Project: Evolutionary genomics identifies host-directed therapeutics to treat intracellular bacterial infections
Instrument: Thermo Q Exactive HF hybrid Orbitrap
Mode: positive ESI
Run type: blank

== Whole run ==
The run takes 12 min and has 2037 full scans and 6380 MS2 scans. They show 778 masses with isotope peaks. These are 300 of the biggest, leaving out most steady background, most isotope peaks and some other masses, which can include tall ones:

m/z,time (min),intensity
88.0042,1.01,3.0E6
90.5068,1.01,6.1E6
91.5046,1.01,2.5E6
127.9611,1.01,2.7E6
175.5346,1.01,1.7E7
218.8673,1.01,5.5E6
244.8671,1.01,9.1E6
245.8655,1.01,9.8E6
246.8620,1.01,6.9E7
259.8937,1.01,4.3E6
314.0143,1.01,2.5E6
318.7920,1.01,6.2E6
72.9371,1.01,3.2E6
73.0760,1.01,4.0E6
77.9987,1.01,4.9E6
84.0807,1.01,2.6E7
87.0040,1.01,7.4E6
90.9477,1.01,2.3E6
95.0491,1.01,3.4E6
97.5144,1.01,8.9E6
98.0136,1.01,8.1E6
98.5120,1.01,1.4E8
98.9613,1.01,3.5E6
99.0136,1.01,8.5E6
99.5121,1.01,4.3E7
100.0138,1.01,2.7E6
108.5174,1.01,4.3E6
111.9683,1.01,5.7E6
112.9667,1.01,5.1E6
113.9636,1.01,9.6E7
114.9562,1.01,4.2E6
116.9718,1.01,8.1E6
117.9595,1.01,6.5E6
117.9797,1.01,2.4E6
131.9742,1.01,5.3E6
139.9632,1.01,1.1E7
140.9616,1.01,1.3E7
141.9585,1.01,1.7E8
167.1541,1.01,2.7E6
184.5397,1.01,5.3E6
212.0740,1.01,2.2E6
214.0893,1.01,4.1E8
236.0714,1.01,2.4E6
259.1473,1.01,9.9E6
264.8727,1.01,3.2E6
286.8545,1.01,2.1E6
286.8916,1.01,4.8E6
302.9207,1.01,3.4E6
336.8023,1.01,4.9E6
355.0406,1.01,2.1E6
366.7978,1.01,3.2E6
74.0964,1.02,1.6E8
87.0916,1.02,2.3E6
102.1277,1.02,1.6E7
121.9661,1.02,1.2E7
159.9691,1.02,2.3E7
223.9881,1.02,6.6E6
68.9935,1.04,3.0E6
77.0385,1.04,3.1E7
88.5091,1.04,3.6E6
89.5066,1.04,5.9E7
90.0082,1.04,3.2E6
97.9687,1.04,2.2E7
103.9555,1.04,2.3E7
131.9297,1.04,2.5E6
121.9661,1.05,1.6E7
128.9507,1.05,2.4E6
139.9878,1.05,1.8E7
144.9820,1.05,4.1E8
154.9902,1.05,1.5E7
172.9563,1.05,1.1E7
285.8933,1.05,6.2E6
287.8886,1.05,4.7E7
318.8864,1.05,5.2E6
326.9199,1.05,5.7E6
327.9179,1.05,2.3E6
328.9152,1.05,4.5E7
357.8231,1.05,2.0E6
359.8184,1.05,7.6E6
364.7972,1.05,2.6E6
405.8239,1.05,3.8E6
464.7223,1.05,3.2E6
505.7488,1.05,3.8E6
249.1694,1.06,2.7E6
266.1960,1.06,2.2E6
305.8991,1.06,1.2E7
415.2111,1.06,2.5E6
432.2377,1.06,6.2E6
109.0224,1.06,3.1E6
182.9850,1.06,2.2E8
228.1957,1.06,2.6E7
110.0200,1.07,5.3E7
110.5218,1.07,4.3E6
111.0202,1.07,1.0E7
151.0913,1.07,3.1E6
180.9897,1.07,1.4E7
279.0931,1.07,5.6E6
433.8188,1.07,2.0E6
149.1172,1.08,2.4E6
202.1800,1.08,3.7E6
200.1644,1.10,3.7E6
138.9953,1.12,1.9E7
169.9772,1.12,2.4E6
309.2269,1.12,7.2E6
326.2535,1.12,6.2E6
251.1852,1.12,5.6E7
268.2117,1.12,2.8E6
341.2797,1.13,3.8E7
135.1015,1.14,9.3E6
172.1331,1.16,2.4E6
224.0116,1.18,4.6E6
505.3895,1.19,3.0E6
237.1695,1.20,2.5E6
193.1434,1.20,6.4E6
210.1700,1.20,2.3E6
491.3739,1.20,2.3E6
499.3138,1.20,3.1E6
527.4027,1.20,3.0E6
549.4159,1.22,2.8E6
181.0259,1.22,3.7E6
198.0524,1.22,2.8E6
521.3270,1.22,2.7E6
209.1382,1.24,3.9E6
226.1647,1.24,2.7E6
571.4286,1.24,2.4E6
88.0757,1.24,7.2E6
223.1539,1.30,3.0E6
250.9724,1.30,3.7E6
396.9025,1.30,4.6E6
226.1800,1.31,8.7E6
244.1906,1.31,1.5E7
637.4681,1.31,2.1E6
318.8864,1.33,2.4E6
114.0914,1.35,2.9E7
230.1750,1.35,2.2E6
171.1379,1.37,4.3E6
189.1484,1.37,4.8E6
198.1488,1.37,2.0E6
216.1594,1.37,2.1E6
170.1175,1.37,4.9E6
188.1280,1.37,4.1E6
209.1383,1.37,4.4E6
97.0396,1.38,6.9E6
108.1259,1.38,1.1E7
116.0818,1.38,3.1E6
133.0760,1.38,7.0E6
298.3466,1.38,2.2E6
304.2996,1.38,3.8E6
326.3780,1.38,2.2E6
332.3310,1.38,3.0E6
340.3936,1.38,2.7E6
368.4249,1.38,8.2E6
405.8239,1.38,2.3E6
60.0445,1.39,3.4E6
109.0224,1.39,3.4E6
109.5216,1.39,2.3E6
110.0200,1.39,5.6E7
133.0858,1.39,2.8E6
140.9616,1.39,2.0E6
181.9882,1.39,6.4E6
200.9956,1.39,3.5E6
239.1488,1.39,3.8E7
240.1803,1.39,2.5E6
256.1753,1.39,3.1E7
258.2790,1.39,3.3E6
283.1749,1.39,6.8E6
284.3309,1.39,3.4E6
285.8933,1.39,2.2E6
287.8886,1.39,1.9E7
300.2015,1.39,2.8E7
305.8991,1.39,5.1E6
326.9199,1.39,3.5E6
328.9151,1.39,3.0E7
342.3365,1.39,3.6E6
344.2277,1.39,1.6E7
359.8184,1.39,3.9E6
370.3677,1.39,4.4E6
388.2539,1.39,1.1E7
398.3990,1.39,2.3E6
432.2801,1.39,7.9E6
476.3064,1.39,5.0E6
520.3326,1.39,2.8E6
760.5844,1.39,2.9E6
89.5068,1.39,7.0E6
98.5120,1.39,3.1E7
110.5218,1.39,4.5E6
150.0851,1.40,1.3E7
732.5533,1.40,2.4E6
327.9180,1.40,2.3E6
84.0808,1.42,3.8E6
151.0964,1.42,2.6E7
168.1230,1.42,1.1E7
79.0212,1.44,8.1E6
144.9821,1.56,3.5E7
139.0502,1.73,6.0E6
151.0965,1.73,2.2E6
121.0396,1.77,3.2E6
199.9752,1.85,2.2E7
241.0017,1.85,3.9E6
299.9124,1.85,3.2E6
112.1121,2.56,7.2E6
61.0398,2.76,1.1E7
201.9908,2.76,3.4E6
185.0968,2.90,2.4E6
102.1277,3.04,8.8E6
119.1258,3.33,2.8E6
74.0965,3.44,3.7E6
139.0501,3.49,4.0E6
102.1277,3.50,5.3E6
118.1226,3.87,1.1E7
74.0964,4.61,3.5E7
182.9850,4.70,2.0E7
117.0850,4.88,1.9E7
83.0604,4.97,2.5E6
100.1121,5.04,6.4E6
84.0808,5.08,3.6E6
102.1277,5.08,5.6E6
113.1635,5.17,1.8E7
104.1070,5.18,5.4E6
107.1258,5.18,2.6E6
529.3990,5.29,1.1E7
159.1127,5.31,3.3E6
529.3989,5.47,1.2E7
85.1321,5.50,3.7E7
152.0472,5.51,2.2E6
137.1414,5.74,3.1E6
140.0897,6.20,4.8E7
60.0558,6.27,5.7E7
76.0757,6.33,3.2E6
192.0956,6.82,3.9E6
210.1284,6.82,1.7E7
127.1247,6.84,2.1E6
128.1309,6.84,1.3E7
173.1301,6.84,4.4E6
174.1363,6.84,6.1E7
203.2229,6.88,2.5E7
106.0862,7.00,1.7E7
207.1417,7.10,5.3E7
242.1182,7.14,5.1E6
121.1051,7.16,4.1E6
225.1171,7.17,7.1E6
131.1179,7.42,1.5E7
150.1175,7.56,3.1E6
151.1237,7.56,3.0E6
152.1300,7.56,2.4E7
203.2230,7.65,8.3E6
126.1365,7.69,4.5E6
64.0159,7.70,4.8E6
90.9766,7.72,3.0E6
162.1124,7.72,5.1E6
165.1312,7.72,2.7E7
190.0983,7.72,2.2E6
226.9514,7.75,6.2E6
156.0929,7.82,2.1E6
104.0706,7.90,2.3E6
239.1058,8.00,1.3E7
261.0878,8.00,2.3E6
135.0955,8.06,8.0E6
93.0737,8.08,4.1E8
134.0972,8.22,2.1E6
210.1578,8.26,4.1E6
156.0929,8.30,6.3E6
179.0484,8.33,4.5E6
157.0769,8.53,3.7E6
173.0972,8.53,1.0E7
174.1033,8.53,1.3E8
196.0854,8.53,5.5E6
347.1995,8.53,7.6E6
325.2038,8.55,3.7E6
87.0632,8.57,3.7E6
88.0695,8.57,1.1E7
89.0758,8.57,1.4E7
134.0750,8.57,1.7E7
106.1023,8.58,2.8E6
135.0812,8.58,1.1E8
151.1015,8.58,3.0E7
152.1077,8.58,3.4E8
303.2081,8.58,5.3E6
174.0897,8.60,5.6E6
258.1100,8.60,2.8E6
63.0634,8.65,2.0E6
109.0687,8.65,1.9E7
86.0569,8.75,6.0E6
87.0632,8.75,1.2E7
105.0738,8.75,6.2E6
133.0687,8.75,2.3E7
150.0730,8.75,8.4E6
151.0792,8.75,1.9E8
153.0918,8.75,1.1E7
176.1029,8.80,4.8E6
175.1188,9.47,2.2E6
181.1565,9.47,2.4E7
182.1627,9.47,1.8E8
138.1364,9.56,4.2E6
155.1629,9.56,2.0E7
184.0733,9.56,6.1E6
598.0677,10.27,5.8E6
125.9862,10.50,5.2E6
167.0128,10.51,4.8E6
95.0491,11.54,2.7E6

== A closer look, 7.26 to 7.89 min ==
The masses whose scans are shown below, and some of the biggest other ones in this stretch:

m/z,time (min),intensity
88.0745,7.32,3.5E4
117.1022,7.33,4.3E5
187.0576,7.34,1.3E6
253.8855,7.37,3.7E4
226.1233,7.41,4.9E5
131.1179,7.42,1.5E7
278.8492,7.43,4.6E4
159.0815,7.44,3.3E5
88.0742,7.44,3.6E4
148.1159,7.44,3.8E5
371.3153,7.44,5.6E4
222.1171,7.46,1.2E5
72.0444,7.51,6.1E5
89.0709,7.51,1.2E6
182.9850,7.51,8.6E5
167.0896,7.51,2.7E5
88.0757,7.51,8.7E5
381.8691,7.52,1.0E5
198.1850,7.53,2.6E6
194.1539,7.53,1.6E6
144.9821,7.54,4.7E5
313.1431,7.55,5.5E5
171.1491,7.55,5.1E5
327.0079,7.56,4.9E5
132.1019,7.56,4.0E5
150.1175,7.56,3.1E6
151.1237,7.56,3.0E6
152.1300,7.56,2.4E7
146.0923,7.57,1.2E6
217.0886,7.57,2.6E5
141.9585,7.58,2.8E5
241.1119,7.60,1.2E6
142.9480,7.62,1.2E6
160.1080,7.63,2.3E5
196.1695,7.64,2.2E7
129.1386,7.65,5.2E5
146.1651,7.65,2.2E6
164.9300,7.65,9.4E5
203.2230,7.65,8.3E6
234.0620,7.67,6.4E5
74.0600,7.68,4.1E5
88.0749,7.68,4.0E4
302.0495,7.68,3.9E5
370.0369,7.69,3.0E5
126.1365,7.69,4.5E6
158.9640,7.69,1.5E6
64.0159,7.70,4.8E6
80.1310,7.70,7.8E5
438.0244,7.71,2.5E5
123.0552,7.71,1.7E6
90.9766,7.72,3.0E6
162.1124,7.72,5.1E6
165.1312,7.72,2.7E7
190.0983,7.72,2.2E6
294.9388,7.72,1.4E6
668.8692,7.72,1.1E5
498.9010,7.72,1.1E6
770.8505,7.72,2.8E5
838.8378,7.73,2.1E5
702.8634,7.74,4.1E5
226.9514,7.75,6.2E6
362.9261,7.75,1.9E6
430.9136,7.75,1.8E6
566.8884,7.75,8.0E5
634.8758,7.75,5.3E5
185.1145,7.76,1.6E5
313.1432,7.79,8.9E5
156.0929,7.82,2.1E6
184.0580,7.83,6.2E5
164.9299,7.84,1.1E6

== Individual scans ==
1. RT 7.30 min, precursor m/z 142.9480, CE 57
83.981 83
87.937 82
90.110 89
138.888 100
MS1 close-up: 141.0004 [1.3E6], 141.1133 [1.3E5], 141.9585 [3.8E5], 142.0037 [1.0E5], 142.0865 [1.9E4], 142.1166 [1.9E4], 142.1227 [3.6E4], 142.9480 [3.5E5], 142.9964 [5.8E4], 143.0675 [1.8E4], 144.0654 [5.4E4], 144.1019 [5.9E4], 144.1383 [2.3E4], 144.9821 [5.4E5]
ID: Likely inorganic or metal-containing ion. Estimated probability 0.65.

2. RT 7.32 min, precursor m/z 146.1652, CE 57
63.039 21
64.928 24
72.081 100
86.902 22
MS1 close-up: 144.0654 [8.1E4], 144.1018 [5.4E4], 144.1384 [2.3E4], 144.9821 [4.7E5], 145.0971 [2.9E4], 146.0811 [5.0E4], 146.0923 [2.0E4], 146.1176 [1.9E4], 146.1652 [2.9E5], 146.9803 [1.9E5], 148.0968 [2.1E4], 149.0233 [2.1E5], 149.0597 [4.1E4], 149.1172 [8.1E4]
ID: Likely formula C7H19N3 ([M+H]+, ion C7H20N3+). Estimated probability 0.91. Likely class: Organonitrogen compounds.
Annotated peaks:
- 72.081 = C4H10N+ (C3H10N2 lost)
Possible structures for C7H19N3 [M+H]+ (probability):
- spermidine, NCCCCNCCCN (0.27)
- something else (0.73)

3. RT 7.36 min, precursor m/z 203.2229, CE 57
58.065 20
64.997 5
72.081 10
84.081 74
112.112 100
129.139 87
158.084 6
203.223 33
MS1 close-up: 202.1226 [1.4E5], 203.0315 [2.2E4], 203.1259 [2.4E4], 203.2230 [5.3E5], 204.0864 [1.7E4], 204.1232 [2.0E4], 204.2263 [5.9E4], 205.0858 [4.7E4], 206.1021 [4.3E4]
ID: Putatively Spermine (C10H26N4, [M+H]+): C(CCCNCCCN)NCCCN A positional isomer or stereoisomer could give the same spectrum. Compound class: Organic nitrogen compounds / Organonitrogen compounds.
Annotated peaks:
- 58.065 = C3H8N+
- 72.081 = C4H10N+
- 84.081 = C5H10N+
- 129.139 = C7H17N2+ (C3H10N2 lost)
- 203.223 = C10H27N4+ precursor

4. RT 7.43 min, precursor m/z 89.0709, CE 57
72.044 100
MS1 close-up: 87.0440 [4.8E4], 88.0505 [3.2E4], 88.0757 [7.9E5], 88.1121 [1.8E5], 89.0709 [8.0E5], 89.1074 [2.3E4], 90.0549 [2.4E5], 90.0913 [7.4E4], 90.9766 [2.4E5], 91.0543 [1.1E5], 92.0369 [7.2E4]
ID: Likely formula C3H8N2O ([M+H]+, ion C3H9N2O+). Estimated probability 0.98.
Annotated peaks:
- 72.044 = C3H6NO+ (NH3 lost)
Possible structures for C3H8N2O [M+H]+ (probability):
- 1,1-Dimethylurea, CN(C)C(N)=O (0.10)
- beta-alaninamide, NCCC(N)=O (0.10)
- Propionohydrazide, CCC(=O)NN (0.04)
- something else (0.76)

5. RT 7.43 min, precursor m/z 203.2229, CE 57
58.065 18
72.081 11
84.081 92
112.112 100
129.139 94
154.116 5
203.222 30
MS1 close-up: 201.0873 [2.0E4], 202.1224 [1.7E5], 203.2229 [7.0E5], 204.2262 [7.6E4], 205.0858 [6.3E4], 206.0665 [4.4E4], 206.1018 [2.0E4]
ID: Level 2: Spermine | C10H26N4 | [M+H]+ | NCCCNCCCCNCCCN Stereochemistry is not determined. (Organic nitrogen compounds > Organonitrogen compounds).
Annotated peaks:
- 58.065 = C3H8N+
- 72.081 = C4H10N+
- 84.081 = C5H10N+
- 129.139 = C7H17N2+ (C3H10N2 lost)
- 203.222 = C10H27N4+ precursor

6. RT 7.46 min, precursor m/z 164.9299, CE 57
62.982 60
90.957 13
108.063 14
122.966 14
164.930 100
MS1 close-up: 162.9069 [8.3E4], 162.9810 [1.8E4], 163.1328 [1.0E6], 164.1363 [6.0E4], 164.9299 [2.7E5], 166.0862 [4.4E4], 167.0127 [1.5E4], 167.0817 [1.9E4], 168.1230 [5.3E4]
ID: Likely inorganic or metal-containing ion. Estimated probability 0.65.

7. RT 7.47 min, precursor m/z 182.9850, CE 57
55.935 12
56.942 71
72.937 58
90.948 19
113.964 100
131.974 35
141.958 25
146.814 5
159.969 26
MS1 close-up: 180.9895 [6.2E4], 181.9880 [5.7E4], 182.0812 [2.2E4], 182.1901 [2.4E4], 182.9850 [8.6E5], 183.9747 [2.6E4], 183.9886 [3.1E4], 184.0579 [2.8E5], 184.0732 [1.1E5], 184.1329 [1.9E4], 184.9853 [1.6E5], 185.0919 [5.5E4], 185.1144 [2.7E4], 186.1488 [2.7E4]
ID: Likely inorganic or metal-containing ion. Estimated probability 0.80.

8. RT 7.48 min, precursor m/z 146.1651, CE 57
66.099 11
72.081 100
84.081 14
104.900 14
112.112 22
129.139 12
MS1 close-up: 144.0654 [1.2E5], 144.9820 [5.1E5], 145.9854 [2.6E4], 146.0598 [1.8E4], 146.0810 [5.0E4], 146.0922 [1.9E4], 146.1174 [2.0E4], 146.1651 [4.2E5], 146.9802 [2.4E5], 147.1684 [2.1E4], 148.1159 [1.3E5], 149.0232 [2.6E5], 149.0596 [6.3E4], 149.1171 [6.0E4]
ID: [M+H]+ of C7H19N3: spermidine, NCCCCNCCCN. Estimated probability 0.94. Likely class: Organonitrogen compounds.
Annotated peaks:
- 72.081 = C4H10N+ (C3H10N2 lost)
- 129.139 = C7H17N2+ (NH3 lost)
Possible structures for C7H19N3 [M+H]+ (probability):
- spermidine, NCCCCNCCCN (0.94)
- something else (0.06)

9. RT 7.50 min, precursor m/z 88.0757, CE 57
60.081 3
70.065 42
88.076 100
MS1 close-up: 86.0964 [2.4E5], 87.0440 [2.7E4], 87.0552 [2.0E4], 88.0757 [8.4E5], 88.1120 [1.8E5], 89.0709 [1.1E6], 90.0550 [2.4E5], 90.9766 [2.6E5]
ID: Likely formula C4H9NO ([M+H]+, ion C4H10NO+). Estimated probability 0.96.
Annotated peaks:
- 60.081 = C3H10N+ (CO lost)
- 70.065 = C4H8N+ (H2O lost)
- 88.076 = C4H10NO+ precursor
Possible structures for C4H9NO [M+H]+ (probability):
- Isobutyramide, CC(C)C(N)=O (0.04)
- 2-(1-Aziridinyl)ethanol, OCCN1CC1 (0.04)
- pyrrolidin-3-ol, OC1CCNC1 (0.03)
- something else (0.89)

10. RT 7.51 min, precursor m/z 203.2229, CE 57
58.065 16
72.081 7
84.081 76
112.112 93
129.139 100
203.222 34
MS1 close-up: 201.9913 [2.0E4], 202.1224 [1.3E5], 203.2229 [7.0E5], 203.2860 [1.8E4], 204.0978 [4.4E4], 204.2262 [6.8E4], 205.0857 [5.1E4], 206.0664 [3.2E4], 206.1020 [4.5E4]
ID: [M+H]+, C10H26N4, NCCCNCCCCNCCCN, Spermine [level 2]. (Organonitrogen compounds).
Annotated peaks:
- 58.065 = C3H8N+
- 72.081 = C4H10N+
- 84.081 = C5H10N+
- 129.139 = C7H17N2+ (C3H10N2 lost)
- 203.222 = C10H27N4+ precursor

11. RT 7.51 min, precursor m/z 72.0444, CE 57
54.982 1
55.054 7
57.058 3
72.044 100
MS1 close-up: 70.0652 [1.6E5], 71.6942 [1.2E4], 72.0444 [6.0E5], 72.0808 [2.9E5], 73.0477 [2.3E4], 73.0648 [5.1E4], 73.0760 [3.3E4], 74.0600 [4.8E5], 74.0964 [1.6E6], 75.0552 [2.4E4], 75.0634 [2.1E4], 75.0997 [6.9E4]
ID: Elutes with scan 4, and together they fit one molecule, C3H8N2O, as [M+H]+ there and [M+H-NH3]+ here. That would make the ion C3H6NO+.

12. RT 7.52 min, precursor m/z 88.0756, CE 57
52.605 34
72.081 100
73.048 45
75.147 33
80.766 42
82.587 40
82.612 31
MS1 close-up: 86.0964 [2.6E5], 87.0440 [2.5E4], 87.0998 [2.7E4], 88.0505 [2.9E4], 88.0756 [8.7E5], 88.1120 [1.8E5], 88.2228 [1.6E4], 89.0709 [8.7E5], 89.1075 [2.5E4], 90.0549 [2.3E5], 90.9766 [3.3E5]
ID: Ion formula C4H10NO+; adduct and structure open. Much of the strong signal is not assigned to this ion.

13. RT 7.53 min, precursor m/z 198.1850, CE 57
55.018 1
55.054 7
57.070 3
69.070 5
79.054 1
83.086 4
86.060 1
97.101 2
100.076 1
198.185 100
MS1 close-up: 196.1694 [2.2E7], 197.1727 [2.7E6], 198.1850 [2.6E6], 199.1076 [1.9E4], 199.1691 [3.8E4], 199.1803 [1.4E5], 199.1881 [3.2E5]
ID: Ion formula C12H24NO+; adduct and structure open. Estimated probability 1.00.
Annotated peaks:
- 55.018 = C3H3O+
- 55.054 = C4H7+
- 57.070 = C4H9+
- 69.070 = C5H9+
- 79.054 = C6H7+
- 83.086 = C6H11+
- 86.060 = C4H8NO+
- 97.101 = C7H13+
- 100.076 = C5H10NO+ (C7H14 lost)
- 198.185 = C12H24NO+ precursor
Possible structures (probability):
- Azacyclotridecan-2-one, O=C1CCCCCCCCCCCN1 as [M+H]+ (0.29)
- 5-aminododecanoic acid, CCCCCCCC(N)CCCC(=O)O as [M+H-H2O]+ (0.03)
- something else (0.68)

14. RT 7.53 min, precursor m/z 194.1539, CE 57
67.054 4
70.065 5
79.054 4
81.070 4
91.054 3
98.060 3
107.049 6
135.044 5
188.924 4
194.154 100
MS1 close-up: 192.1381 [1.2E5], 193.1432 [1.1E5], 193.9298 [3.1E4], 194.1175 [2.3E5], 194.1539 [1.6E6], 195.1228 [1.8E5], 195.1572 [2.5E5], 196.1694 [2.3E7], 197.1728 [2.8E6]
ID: Likely formula C12H19NO ([M+H]+, ion C12H20NO+). Estimated probability 0.74.
Annotated peaks:
- 67.054 = C5H7+
- 70.065 = C4H8N+
- 79.054 = C6H7+
- 81.070 = C6H9+
- 91.054 = C7H7+
- 98.060 = C5H8NO+ (C7H12 lost)
- 107.049 = C7H7O+ (C5H13N lost)
- 194.154 = C12H20NO+ precursor
Possible structures for C12H19NO [M+H]+ (probability):
- 1-azatricyclo[7.3.1.05,13]tridecan-2-one, O=C1CCC2CCCC3CCCN1C32 (0.17)
- something else (0.83)

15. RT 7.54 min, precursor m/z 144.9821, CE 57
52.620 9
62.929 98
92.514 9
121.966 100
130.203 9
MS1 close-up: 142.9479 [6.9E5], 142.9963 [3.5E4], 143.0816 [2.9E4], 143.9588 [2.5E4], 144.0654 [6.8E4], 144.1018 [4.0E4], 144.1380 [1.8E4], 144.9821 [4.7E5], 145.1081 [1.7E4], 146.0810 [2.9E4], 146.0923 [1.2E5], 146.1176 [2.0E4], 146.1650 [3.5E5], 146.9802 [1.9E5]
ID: Likely inorganic or metal-containing ion. Estimated probability 0.80.

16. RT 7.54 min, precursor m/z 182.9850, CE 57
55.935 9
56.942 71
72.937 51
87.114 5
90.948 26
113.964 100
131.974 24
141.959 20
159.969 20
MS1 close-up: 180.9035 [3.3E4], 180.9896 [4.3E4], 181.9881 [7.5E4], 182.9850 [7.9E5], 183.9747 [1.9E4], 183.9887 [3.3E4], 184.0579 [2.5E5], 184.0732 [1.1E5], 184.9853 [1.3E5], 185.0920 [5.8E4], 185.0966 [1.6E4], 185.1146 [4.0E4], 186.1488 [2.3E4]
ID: Likely inorganic or metal-containing ion. Estimated probability 0.80.

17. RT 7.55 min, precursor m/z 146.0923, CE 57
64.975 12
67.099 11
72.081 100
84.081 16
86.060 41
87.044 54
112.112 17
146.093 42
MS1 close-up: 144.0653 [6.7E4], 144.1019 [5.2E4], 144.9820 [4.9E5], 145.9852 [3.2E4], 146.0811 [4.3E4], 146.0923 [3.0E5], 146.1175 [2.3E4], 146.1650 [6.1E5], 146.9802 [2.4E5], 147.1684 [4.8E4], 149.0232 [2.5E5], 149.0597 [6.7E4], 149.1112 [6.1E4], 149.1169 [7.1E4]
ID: Likely formula C5H11N3O2 ([M+H]+, ion C5H12N3O2+). Estimated probability 0.96. Likely class: Carboxylic acids and derivatives.
Annotated peaks:
- 72.081 = C4H10N+ (CH2N2O2 lost)
- 86.060 = C4H8NO+ (CH4N2O lost)
- 87.044 = C4H7O2+ (CH5N3 lost)
- 146.093 = C5H12N3O2+ precursor
Possible structures for C5H11N3O2 [M+H]+ (probability):
- 4-guanidinobutanoic acid, NC(N)=NCCCC(=O)O (0.42)
- 4-(hydrazinylmethylideneamino)butanoic acid, NN=CNCCCC(=O)O (0.09)
- something else (0.49)

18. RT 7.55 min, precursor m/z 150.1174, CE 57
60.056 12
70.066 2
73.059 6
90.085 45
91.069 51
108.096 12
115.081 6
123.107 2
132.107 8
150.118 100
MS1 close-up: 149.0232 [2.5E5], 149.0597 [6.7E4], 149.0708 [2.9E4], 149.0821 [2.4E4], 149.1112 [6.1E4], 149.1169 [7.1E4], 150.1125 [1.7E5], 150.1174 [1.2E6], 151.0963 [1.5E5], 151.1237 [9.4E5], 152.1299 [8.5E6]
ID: Mass differences fit H2O to 132.107, H2O + NH3 to 115.081.

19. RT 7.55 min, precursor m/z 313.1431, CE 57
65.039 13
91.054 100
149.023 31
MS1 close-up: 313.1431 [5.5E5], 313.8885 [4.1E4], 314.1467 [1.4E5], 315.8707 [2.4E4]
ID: Ion formula C19H21O4+; adduct and structure open. Estimated probability 1.00. Likely class: Benzene and substituted derivatives.
Annotated peaks:
- 65.039 = C5H5+
- 91.054 = C7H7+
- 149.023 = C8H5O3+

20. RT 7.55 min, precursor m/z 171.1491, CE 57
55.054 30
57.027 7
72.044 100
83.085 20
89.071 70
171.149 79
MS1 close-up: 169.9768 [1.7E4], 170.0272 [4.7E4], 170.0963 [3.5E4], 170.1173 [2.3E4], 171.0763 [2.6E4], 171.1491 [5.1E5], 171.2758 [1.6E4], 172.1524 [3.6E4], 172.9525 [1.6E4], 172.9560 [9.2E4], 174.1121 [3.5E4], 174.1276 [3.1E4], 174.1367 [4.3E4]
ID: Likely formula C9H18N2O ([M+H]+, ion C9H19N2O+). Estimated probability 0.89.
Annotated peaks:
- 55.054 = C4H7+
- 72.044 = C3H6NO+ (C6H13N lost)
- 83.085 = C6H11+ (C3H8N2O lost)
- 89.071 = C3H9N2O+ (C6H10 lost)
- 171.149 = C9H19N2O+ precursor
Possible structures for C9H18N2O [M+H]+ (probability):
- 3-Cyclohexyl-1,1-dimethylurea, CN(C)C(=O)NC1CCCCC1 (0.28)
- something else (0.72)

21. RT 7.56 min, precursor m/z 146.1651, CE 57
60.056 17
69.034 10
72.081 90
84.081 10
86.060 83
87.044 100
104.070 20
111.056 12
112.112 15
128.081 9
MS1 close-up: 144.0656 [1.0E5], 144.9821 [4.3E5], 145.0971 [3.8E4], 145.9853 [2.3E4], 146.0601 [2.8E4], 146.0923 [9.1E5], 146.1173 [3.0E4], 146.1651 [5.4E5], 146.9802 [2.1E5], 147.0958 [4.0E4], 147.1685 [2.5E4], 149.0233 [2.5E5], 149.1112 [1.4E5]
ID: Ion formula C7H20N3+; adduct and structure open. Much of the strong signal is not assigned to this ion. The spectrum may be mixed.

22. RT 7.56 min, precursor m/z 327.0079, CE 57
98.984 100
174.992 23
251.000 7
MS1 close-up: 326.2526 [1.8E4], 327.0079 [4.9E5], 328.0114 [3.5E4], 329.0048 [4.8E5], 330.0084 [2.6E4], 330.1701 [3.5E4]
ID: Tentative composition C9H19Cl3O4P+. Estimated probability 0.80.
Possible structures for C9H18Cl3O4P [M+H]+ (probability):
- Tris(2-chloropropyl) phosphate, CC(Cl)COP(=O)(OCC(C)Cl)OCC(C)Cl (0.39)
- Tris(1-chloro-2-propyl)phosphate, CC(CCl)OP(=O)(OC(C)CCl)OC(C)CCl (0.17)
- bis(1-chloropropan-2-yl) 2-chloropropyl phosphate, CC(Cl)COP(=O)(OC(C)CCl)OC(C)CCl (0.06)
- 1-chloropropan-2-yl bis(2-chloropropyl) phosphate, CC(Cl)COP(=O)(OCC(C)Cl)OC(C)CCl (0.04)
- Tris(3-chloropropyl) phosphate, O=P(OCCCCl)(OCCCCl)OCCCCl (0.04)
- something else (0.30)

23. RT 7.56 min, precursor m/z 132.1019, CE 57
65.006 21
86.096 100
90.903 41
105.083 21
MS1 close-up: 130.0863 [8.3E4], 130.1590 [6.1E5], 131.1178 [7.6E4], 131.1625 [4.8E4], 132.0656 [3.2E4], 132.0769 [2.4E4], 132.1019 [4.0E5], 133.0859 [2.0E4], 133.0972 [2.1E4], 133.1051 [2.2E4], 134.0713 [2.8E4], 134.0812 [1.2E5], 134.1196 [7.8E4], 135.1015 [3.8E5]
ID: Likely formula C6H13NO2 ([M+H]+, ion C6H14NO2+). Estimated probability 0.78. Likely class: Carboxylic acids and derivatives.
Annotated peaks:
- 86.096 = C5H12N+ (CH2O2 lost)
Possible structures for C6H13NO2 [M+H]+ (probability):
- Isoleucine, CCC(C)C(N)C(=O)O (0.11)
- Leucine, CC(C)CC(N)C(=O)O (0.04)
- something else (0.85)

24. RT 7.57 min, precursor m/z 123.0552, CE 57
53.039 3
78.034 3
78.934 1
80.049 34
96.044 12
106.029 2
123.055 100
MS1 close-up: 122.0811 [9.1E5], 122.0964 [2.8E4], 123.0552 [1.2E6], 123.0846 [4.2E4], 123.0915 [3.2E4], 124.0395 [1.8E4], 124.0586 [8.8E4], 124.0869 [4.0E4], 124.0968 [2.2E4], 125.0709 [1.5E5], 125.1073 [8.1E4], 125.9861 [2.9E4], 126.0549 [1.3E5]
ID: Level 2: Nicotinamide | C6H6N2O | [M+H]+ | c1ccc(C(N)=O)cn1. Belongs to Organoheterocyclic compounds / Pyridines and derivatives.
Annotated peaks:
- 53.039 = C4H5+ (C2H2N2O lost)
- 78.034 = C5H4N+ (CH3NO lost)
- 80.049 = C5H6N+ (HNCO lost)
- 96.044 = C5H6NO+ (HCN lost)
- 106.029 = C6H4NO+ (NH3 lost)
- 123.055 = C6H7N2O+ precursor

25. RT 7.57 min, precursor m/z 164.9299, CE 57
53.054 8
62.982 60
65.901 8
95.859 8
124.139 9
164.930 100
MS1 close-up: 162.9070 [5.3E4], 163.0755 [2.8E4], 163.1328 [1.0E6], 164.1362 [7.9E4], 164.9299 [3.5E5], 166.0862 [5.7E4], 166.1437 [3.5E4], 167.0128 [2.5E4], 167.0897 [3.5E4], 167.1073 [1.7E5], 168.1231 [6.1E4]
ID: Likely inorganic or metal-containing ion. Estimated probability 0.65.

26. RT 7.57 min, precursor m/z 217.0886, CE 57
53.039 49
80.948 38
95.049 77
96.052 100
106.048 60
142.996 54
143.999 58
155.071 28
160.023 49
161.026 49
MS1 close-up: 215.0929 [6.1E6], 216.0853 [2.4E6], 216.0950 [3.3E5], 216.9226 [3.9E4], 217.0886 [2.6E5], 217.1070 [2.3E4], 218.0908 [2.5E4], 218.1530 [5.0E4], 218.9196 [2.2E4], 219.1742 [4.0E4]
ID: Likely magnesium adduct ion: MgC4H16N3O4Na+. Estimated probability 0.55.

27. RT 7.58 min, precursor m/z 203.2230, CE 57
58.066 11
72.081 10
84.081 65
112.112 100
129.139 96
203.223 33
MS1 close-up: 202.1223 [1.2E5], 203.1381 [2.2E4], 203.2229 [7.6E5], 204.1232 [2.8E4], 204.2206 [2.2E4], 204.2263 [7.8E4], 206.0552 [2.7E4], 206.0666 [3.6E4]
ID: Level 2: Spermine | C10H26N4 | [M+H]+ | C(CCCNCCCN)NCCCN. Belongs to Organonitrogen compounds.
Annotated peaks:
- 58.066 = C3H8N+
- 72.081 = C4H10N+
- 84.081 = C5H10N+
- 129.139 = C7H17N2+ (C3H10N2 lost)
- 203.223 = C10H27N4+ precursor

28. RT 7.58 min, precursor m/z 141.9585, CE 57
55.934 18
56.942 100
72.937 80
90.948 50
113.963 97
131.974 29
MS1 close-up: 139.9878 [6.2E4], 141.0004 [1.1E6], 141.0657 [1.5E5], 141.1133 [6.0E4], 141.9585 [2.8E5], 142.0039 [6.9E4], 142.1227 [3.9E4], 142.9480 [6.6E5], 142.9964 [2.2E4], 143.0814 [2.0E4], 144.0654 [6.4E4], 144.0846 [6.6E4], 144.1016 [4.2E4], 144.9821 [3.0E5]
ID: Likely inorganic or metal-containing ion. Estimated probability 0.80.

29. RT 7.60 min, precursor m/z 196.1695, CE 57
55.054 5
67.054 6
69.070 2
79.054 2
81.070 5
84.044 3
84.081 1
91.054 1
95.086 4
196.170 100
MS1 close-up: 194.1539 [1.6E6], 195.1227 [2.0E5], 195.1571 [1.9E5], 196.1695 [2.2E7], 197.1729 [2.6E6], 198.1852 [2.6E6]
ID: Likely formula C12H21NO ([M+H]+, ion C12H22NO+). Estimated probability 0.75.
Annotated peaks:
- 55.054 = C4H7+
- 67.054 = C5H7+
- 69.070 = C5H9+
- 79.054 = C6H7+
- 81.070 = C6H9+
- 84.044 = C4H6NO+
- 84.081 = C5H10N+
- 91.054 = C7H7+
- 95.086 = C7H11+
- 196.170 = C12H22NO+ precursor
Possible structures for C12H21NO [M+H]+ (probability):
- 5-[(E)-oct-1-enyl]pyrrolidin-2-one, CCCCCCC=CC1CCC(=O)N1 (0.17)
- something else (0.83)

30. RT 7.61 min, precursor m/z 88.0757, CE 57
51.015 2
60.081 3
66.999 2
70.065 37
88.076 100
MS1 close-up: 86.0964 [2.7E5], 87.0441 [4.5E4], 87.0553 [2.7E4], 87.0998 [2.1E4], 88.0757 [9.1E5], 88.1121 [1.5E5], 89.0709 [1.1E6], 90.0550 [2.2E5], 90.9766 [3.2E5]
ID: Ion formula C4H10NO+; adduct and structure open. Estimated probability 1.00.
Annotated peaks:
- 60.081 = C3H10N+ (CO lost)
- 70.065 = C4H8N+ (H2O lost)
- 88.076 = C4H10NO+ precursor
Possible structures for C4H9NO [M+H]+ (probability):
- 2-(1-Aziridinyl)ethanol, OCCN1CC1 (0.04)
- (1-methylaziridin-2-yl)methanol, CN1CC1CO (0.04)
- 2-aminobut-3-en-2-ol, C=CC(C)(N)O (0.04)
- 3-aminobut-3-en-2-ol, C=C(N)C(C)O (0.04)
- something else (0.84)

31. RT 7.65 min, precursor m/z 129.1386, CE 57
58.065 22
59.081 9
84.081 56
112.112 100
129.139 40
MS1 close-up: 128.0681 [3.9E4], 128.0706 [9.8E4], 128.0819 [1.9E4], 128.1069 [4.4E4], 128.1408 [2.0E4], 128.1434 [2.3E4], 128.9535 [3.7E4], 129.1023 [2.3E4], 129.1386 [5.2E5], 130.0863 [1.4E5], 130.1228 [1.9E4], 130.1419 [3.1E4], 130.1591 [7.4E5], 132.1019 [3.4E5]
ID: Ion formula C7H17N2+; adduct and structure open. Estimated probability 1.00. Likely class: Organonitrogen compounds. Possibly formed in the source.
Annotated peaks:
- 58.065 = C3H8N+ (C4H9N lost)
- 84.081 = C5H10N+ (C2H7N lost)
- 112.112 = C7H14N+ (NH3 lost)
- 129.139 = C7H17N2+ precursor

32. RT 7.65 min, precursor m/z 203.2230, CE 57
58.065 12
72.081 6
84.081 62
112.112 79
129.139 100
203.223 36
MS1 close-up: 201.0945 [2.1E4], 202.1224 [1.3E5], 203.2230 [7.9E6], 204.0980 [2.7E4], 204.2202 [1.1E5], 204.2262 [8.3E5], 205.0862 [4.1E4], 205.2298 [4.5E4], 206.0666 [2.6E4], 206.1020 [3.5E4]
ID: Putatively Spermine (C10H26N4, [M+H]+): NCCCNCCCCNCCCN A positional isomer or stereoisomer could give the same spectrum. (Organic nitrogen compounds > Organonitrogen compounds).
Annotated peaks:
- 58.065 = C3H8N+
- 72.081 = C4H10N+
- 84.081 = C5H10N+
- 129.139 = C7H17N2+ (C3H10N2 lost)
- 203.223 = C10H27N4+ precursor

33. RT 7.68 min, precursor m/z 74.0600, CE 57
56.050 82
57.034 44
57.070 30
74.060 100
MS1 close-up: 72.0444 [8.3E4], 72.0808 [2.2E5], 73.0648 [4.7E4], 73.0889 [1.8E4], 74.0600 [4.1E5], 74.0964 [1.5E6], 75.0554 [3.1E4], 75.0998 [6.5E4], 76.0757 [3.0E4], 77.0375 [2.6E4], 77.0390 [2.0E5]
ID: [M+H]+ of C3H7NO; best candidate, uncertain: Aminoacetone, CC(=O)CN. Estimated probability 0.51. The spectrum may be mixed.
Annotated peaks:
- 56.050 = C3H6N+ (H2O lost)
- 57.034 = C3H5O+ (NH3 lost)
- 74.060 = C3H8NO+ precursor
Possible structures for C3H7NO [M+H]+ (probability):
- Aminoacetone, CC(=O)CN (0.51)
- something else (0.49)

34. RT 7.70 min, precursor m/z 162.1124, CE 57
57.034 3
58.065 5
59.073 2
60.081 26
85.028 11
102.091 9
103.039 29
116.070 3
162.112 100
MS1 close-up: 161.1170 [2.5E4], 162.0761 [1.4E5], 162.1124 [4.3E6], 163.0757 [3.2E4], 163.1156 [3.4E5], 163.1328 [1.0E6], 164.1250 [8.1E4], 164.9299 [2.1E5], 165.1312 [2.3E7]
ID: Ion formula C7H16NO3+; adduct and structure open. Estimated probability 1.00. Likely class: Organonitrogen compounds.
Annotated peaks:
- 57.034 = C3H5O+
- 58.065 = C3H8N+
- 60.081 = C3H10N+
- 85.028 = C4H5O2+
- 102.091 = C5H12NO+ (C2H4O2 lost)
- 103.039 = C4H7O3+ (C3H9N lost)
- 116.070 = C5H10NO2+ (C2H6O lost)
- 162.112 = C7H16NO3+ precursor

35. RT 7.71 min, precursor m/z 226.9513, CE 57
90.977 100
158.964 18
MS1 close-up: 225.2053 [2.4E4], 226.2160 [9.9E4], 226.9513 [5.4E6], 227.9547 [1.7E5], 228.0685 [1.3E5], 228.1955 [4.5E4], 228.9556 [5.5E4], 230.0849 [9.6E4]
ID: Likely salt cluster ion. Estimated probability 0.97.

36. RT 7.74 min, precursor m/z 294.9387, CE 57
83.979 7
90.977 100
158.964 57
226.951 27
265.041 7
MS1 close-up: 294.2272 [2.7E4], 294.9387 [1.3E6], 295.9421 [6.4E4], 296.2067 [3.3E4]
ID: Likely salt cluster ion. Estimated probability 0.80.

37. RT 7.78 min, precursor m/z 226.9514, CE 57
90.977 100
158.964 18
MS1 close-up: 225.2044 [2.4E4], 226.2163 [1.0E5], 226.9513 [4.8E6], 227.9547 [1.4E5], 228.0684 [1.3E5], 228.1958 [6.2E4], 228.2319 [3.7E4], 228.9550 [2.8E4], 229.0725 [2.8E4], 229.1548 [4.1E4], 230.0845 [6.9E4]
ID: Likely salt cluster ion. Estimated probability 0.97.

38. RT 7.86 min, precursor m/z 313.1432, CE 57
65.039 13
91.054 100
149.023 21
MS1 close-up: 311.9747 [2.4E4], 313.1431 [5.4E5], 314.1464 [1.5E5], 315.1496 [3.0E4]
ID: [M+H]+ of C19H20O4; probably Benzyl butyl phthalate, CCCCOC(=O)c1ccccc1C(=O)OCc1ccccc1 or a near isomer. Estimated probability 0.85. Likely class: Benzene and substituted derivatives.
Annotated peaks:
- 65.039 = C5H5+
- 91.054 = C7H7+
- 149.023 = C8H5O3+

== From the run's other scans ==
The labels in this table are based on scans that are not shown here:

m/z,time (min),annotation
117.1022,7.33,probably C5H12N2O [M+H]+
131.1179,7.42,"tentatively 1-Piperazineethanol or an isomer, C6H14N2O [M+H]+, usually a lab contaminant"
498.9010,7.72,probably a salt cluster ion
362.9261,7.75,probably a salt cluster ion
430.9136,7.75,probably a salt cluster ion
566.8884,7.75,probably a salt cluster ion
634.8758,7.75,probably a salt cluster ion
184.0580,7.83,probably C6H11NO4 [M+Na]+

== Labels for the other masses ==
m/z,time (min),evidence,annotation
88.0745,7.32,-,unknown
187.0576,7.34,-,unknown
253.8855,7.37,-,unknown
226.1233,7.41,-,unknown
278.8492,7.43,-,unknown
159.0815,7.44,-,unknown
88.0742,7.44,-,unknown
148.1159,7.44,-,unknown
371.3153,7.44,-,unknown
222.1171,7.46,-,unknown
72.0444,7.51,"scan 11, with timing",probably [M+H-NH3]+ of the molecule that gives 89.0709 (C3H8N2O)
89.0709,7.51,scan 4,probably C3H8N2O [M+H]+
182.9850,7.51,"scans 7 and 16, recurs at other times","probably an inorganic or metal-containing ion (perhaps background, or a peak's tail)"
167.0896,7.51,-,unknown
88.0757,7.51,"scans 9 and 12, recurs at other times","probably C4H9NO [M+H]+ (perhaps background, or a peak's tail)"
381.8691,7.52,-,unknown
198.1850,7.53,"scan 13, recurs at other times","C12H24NO+ (perhaps background, or a peak's tail)"
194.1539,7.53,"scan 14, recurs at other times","probably C12H19NO [M+H]+ (perhaps background, or a peak's tail)"
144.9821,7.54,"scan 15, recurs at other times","probably an inorganic or metal-containing ion (perhaps background, or a peak's tail)"
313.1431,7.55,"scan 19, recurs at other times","C19H21O4+ (perhaps background, or a peak's tail)"
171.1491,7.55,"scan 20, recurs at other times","probably C9H18N2O [M+H]+ (perhaps background, or a peak's tail)"
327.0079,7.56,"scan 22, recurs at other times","tentatively C9H19Cl3O4P+ (perhaps background, or a peak's tail)"
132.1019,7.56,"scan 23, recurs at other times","probably C6H13NO2 [M+H]+ (perhaps background, or a peak's tail)"
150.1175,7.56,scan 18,unknown
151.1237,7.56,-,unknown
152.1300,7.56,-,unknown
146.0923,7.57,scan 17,probably C5H11N3O2 [M+H]+
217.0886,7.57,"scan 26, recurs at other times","probably a magnesium adduct ion (perhaps background, or a peak's tail)"
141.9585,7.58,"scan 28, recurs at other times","probably an inorganic or metal-containing ion (perhaps background, or a peak's tail)"
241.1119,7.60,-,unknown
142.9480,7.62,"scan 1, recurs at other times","probably an inorganic or metal-containing ion (perhaps background, or a peak's tail)"
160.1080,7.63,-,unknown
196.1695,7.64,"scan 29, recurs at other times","probably C12H21NO [M+H]+ (perhaps background, or a peak's tail)"
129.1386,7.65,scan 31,C7H17N2+
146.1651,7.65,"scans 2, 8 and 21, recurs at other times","spermidine, C7H19N3 [M+H]+ (perhaps background, or a peak's tail)"
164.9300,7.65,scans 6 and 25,probably an inorganic or metal-containing ion
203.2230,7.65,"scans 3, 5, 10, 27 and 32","putatively Spermine, C10H26N4 [M+H]+"
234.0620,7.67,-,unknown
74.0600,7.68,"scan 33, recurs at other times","tentatively Aminoacetone, C3H7NO [M+H]+ (the spectrum may be mixed) (perhaps background, or a peak's tail)"
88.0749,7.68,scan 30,C4H10NO+
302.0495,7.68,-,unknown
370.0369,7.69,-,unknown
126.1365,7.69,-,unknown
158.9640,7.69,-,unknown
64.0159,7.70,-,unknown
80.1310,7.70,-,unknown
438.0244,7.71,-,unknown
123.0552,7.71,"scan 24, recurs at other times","putatively Nicotinamide, C6H6N2O [M+H]+ (perhaps background, or a peak's tail)"
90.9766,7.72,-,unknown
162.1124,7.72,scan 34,C7H16NO3+
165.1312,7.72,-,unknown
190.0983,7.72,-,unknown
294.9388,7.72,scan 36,probably a salt cluster ion
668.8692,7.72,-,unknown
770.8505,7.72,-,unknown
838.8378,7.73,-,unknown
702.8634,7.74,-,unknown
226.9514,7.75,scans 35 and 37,probably a salt cluster ion
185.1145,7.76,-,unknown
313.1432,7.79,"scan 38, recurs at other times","likely Benzyl butyl phthalate or an isomer, C19H20O4 [M+H]+, usually a lab contaminant (perhaps background, or a peak's tail)"
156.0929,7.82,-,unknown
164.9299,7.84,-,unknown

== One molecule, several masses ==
- At 7.51 min, 2 masses probably come from one molecule, C3H8N2O: 89.0709 [M+H]+ and 72.0444 [M+H-NH3]+.